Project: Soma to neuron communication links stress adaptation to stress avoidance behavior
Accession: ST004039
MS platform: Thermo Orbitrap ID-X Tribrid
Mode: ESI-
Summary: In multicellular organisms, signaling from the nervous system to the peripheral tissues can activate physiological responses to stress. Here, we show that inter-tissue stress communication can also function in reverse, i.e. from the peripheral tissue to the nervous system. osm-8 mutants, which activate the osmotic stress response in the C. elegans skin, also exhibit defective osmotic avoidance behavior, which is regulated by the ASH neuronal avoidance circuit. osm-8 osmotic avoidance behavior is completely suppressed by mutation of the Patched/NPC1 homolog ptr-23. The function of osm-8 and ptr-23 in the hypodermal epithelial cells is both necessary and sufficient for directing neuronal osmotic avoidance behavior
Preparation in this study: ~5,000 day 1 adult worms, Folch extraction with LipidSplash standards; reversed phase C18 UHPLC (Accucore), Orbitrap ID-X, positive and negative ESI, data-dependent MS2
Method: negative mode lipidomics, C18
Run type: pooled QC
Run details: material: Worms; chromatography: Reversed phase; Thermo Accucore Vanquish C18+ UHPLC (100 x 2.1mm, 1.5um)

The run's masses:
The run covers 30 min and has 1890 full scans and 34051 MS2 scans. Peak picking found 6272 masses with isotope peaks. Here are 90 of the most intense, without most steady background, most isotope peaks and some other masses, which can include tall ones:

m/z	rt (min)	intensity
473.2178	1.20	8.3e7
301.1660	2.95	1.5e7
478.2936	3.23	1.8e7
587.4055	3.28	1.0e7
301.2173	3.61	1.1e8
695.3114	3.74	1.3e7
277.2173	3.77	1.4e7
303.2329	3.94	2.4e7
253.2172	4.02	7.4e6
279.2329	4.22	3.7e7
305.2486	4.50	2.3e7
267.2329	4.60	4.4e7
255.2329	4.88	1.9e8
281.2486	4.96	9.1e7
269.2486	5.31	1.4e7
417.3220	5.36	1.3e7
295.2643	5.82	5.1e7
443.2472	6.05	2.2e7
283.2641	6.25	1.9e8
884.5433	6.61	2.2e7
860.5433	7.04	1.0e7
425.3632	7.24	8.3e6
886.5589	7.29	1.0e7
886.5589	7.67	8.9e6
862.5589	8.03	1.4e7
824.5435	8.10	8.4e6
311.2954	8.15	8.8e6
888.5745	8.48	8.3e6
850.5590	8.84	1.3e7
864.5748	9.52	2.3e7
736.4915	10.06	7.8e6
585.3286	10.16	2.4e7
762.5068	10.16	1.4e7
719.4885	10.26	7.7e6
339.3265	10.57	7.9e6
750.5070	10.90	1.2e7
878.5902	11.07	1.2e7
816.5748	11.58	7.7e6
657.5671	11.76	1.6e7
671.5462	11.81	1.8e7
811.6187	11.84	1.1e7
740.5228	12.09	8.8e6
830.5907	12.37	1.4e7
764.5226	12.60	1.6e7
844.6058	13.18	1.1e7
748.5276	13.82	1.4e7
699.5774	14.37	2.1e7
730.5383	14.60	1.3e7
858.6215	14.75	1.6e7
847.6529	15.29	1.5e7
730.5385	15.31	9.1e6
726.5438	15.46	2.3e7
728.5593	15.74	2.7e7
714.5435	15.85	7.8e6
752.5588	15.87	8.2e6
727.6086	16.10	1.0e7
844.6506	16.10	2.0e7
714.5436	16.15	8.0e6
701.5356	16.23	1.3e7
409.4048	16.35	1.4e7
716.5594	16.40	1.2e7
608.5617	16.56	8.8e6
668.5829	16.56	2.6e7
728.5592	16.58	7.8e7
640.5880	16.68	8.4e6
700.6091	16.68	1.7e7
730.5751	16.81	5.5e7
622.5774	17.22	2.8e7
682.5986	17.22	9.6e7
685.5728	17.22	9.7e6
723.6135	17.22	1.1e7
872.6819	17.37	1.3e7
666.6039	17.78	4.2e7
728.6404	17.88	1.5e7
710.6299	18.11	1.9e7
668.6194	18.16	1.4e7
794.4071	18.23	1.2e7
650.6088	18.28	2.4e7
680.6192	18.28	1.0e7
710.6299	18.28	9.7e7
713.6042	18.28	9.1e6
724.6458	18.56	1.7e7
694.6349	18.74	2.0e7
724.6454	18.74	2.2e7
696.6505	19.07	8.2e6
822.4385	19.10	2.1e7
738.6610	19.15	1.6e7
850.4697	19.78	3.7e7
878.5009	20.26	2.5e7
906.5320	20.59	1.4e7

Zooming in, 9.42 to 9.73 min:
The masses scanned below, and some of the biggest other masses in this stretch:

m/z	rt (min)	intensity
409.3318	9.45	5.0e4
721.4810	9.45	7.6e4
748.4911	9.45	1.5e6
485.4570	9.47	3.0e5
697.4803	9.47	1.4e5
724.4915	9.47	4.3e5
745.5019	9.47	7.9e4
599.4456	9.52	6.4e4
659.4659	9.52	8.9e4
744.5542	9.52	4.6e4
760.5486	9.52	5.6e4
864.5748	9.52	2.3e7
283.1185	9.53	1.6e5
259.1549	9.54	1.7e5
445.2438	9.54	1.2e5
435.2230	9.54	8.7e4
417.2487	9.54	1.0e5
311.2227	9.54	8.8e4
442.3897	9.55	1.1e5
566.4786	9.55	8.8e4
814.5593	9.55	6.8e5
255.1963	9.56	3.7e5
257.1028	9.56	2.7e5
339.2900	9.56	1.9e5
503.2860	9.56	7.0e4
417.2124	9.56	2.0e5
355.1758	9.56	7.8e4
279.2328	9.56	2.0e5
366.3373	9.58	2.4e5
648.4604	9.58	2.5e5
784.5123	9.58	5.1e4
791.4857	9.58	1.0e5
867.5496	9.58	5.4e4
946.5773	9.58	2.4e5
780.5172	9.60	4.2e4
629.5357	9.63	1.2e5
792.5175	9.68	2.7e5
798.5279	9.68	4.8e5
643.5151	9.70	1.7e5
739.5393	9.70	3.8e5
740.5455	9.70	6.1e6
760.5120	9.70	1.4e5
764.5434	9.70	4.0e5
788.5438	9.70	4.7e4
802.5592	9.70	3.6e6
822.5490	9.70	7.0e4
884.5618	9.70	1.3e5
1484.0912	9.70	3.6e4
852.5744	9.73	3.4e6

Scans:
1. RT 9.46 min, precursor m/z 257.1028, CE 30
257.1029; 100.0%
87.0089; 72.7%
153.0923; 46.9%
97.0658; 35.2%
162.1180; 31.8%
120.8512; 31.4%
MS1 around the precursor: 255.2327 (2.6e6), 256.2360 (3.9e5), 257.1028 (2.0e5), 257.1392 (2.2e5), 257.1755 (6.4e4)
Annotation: The ion is C12H17O6-.
Annotated peaks:
  257.1029: C12H17O6- (precursor)
  153.0923: C9H13O2-
  97.0658: C6H9O-
  87.0089: C3H3O3-

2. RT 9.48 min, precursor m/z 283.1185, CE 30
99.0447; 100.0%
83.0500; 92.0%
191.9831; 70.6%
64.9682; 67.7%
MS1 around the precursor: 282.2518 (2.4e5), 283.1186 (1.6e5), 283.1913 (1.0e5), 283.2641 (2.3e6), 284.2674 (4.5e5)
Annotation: The ion is C14H19O6-.
Annotated peaks:
  99.0447: C5H7O2-
  83.0500: C5H7O-

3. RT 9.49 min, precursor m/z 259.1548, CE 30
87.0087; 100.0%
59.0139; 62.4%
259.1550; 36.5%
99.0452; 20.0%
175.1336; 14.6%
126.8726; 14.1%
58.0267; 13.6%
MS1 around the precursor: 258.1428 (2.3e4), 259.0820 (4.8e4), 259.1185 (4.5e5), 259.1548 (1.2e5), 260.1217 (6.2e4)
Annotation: The ion is C13H23O5-.
Annotated peaks:
  259.1550: C13H23O5- (precursor)
  175.1336: C9H19O3- (C4H4O2 lost)
  99.0452: C5H7O2-
  87.0087: C3H3O3-
  59.0139: C2H3O2-

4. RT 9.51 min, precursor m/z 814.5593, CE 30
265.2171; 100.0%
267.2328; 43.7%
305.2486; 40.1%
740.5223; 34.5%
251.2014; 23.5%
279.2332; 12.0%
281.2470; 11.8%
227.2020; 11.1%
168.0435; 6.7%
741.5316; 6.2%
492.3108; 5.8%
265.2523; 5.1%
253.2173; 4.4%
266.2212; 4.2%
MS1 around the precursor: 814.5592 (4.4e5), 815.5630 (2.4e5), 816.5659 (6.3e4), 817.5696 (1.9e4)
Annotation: Lipid: PC 17:1_17:2 (C42H78NO8P, [M+CH3COO]-).
Annotated peaks:
  740.5223: C41H75NO8P- (C3H6O2 lost)
  492.3108: C24H47NO7P-
  305.2486: C20H33O2-
  279.2332: C18H31O2-
  267.2328: C17H31O2-
  265.2171: C17H29O2-
  253.2173: C16H29O2-
  251.2014: C16H27O2-
  227.2020: C14H27O2-
  168.0435: C4H11NO4P-

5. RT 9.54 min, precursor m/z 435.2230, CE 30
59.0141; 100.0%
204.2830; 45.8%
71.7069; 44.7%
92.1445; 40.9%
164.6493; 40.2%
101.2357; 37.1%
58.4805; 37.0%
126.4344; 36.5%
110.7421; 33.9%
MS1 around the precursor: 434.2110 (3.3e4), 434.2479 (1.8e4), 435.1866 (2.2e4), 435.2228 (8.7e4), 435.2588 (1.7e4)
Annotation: The ion is C20H35O10-. A better scan would help confirm this. Some main peaks are unassigned, so the spectrum may be mixed.

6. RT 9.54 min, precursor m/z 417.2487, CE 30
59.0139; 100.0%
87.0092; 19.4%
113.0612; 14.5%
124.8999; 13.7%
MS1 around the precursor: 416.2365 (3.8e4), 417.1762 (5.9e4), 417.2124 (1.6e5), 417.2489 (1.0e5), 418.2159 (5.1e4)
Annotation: The ion is C21H37O8-.
Annotated peaks:
  113.0612: C6H9O2-
  87.0092: C3H3O3-
  59.0139: C2H3O2-

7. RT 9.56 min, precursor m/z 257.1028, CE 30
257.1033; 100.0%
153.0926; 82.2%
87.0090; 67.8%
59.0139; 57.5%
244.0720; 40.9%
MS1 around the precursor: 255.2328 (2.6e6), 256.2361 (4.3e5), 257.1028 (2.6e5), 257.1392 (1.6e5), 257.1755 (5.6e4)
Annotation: The ion is C12H17O6-.
Annotated peaks:
  257.1033: C12H17O6- (precursor)
  153.0926: C9H13O2-
  87.0090: C3H3O3-
  59.0139: C2H3O2-

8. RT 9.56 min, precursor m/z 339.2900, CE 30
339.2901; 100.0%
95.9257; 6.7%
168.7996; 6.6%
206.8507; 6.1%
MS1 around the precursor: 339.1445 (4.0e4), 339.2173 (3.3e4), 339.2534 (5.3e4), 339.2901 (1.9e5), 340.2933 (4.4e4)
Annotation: Ion formula probably C21H39O3-.

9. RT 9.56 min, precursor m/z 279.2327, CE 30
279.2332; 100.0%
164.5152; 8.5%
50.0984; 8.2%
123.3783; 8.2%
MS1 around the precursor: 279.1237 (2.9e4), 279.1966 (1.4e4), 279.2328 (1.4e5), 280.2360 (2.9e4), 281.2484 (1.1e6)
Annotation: Ion formula probably C18H31O2-. A better scan would help confirm this.

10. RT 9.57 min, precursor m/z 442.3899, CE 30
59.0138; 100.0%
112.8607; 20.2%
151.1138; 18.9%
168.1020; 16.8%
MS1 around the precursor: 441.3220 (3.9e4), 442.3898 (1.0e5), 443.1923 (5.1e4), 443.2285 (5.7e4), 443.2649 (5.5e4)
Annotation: Ion formula probably C26H52NO4-.
Annotated peaks:
  168.1020: C9H14NO2-
  151.1138: C10H15O-
  59.0138: C2H3O2-

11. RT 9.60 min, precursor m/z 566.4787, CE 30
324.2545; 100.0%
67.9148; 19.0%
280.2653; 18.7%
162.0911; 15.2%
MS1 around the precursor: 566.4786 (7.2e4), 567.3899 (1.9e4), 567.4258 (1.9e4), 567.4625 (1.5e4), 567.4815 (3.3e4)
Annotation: Ion C34H64NO5-, likely [M-H]- of C34H65NO5; structure open.
Annotated peaks:
  324.2545: C19H34NO3-
  280.2653: C18H34NO-
Ranked candidates for C34H65NO5 [M-H]-:
  CC(C)CCCCCCCCCCCC(=O)OC(CCCCCCCCCCCC(C)C)CC(=O)NCC(=O)O, p=29%
  NAGly 15:0/17:0, CCCCCCCCCCCCCCC(=O)OC(CCCCCCCC)CCCCCCCC(=O)NCC(=O)O, p=13%
  other, p=58%

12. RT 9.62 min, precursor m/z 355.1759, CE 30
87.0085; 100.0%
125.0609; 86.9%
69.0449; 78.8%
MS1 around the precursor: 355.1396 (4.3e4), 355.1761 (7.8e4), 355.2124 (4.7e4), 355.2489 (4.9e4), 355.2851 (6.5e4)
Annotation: Ion formula probably C18H27O7-. A better scan would help confirm this. The spectrum may be mixed.
Annotated peaks:
  125.0609: C7H9O2-
  87.0085: C3H3O3-

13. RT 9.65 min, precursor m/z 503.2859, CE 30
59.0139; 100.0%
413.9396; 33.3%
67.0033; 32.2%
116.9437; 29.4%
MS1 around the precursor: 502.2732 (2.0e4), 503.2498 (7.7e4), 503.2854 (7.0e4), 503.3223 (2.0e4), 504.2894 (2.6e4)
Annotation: The ion is C25H43O10-. This ion alone may not settle the call.
Annotated peaks:
  59.0139: C2H3O2-

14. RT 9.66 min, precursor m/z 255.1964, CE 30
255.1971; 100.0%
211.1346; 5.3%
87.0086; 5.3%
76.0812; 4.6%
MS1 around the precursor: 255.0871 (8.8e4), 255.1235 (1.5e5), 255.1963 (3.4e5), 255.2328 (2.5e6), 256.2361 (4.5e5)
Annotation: Ion formula probably C15H27O3-. The spectrum may be mixed.
Annotated peaks:
  255.1971: C15H27O3- (precursor)
  211.1346: C12H19O3- (C3H8 lost)
  87.0086: C3H3O3-

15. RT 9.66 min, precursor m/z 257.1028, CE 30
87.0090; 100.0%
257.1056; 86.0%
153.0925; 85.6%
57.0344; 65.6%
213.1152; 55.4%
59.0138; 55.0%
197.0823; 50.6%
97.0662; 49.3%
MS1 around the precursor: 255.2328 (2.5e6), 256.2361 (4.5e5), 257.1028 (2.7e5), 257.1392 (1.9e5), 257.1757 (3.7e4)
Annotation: The ion is C12H17O6-.
Annotated peaks:
  257.1056: C12H17O6- (precursor)
  197.0823: C10H13O4- (C2H4O2 lost)
  153.0925: C9H13O2-
  97.0662: C6H9O-
  87.0090: C3H3O3-
  59.0138: C2H3O2-
  57.0344: C3H5O-

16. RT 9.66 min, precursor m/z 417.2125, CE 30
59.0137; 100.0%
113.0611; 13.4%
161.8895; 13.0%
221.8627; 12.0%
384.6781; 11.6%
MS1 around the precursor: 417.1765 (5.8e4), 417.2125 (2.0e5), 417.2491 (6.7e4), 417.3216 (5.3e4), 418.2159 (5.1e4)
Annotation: Ion formula probably C20H33O9-. The spectrum may be mixed.
Annotated peaks:
  113.0611: C6H9O2-
  59.0137: C2H3O2-

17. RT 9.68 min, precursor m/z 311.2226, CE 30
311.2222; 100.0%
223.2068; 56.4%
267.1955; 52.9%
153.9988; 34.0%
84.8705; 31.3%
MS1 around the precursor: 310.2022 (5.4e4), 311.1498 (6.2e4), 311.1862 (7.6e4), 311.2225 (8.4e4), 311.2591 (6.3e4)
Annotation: The ion is C18H31O4-.
Annotated peaks:
  311.2222: C18H31O4- (precursor)
  267.1955: C16H27O3- (C2H4O lost)
  223.2068: C15H27O- (C3H4O3 lost)

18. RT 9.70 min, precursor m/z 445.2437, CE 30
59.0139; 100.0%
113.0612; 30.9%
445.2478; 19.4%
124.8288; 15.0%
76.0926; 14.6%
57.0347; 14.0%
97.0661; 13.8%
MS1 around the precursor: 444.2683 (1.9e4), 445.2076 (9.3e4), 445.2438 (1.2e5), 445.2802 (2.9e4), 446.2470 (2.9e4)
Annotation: The ion is C22H37O9-.
Annotated peaks:
  445.2478: C22H37O9- (precursor)
  113.0612: C6H9O2-
  97.0661: C6H9O-
  59.0139: C2H3O2-
  57.0347: C3H5O-

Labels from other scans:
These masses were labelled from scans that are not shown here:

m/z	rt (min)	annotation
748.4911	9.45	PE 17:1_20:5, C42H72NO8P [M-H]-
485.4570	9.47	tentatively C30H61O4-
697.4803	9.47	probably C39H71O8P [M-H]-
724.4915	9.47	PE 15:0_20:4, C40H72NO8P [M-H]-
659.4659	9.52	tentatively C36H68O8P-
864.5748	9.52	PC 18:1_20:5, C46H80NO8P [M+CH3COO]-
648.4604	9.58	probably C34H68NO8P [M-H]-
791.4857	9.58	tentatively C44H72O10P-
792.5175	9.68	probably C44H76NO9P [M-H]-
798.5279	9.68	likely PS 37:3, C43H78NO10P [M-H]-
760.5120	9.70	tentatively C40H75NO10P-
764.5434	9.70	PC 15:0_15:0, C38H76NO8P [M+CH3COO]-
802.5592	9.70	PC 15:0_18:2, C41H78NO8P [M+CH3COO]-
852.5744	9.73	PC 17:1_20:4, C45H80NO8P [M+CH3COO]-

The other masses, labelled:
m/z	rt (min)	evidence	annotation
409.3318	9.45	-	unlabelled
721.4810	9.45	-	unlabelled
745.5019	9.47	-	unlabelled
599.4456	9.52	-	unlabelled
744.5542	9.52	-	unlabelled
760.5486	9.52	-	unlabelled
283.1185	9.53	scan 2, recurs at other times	C14H19O6- (perhaps background, or a peak's tail)
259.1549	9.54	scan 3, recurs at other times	C13H23O5- (perhaps background, or a peak's tail)
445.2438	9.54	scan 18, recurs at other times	C22H37O9- (perhaps background, or a peak's tail)
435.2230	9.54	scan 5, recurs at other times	probably C20H35O10- (the spectrum may be mixed) (perhaps background, or a peak's tail)
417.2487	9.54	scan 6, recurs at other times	C21H37O8- (perhaps background, or a peak's tail)
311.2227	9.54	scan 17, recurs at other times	C18H31O4- (perhaps background, or a peak's tail)
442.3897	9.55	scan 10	tentatively C26H52NO4-
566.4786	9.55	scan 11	probably C34H65NO5 [M-H]-
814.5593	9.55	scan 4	PC 17:1_17:2, C42H78NO8P [M+CH3COO]-
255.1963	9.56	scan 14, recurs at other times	tentatively C15H27O3- (the spectrum may be mixed) (perhaps background, or a peak's tail)
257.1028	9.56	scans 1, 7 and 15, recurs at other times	C12H17O6- (perhaps background, or a peak's tail)
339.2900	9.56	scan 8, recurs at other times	tentatively C21H39O3- (perhaps background, or a peak's tail)
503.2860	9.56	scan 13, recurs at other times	probably C25H43O10- (perhaps background, or a peak's tail)
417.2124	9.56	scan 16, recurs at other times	tentatively C20H33O9- (the spectrum may be mixed) (perhaps background, or a peak's tail)
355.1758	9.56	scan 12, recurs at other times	tentatively C18H27O7- (the spectrum may be mixed) (perhaps background, or a peak's tail)
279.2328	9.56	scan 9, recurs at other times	tentatively C18H31O2- (perhaps background, or a peak's tail)
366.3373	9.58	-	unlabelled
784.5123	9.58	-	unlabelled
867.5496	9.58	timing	probably [M+NO3]- of the molecule that gives 864.5748 (PC 18:1_20:5)
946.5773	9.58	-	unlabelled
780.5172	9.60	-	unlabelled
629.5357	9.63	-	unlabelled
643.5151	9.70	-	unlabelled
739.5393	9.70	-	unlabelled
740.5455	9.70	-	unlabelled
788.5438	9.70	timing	probably [M+HCOO]- of the molecule that gives 802.5592 (PC 15:0_18:2)
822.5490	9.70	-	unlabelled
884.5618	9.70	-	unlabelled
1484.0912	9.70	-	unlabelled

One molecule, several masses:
- At 9.52 min, 2 masses probably come from one molecule, PC 18:1_20:5 (C46H80NO8P): 864.5748 [M+CH3COO]- and 867.5496 [M+NO3]-.
- At 9.70 min, 2 masses probably come from one molecule, PC 15:0_18:2 (C41H78NO8P): 802.5592 [M+CH3COO]- and 788.5438 [M+HCOO]-.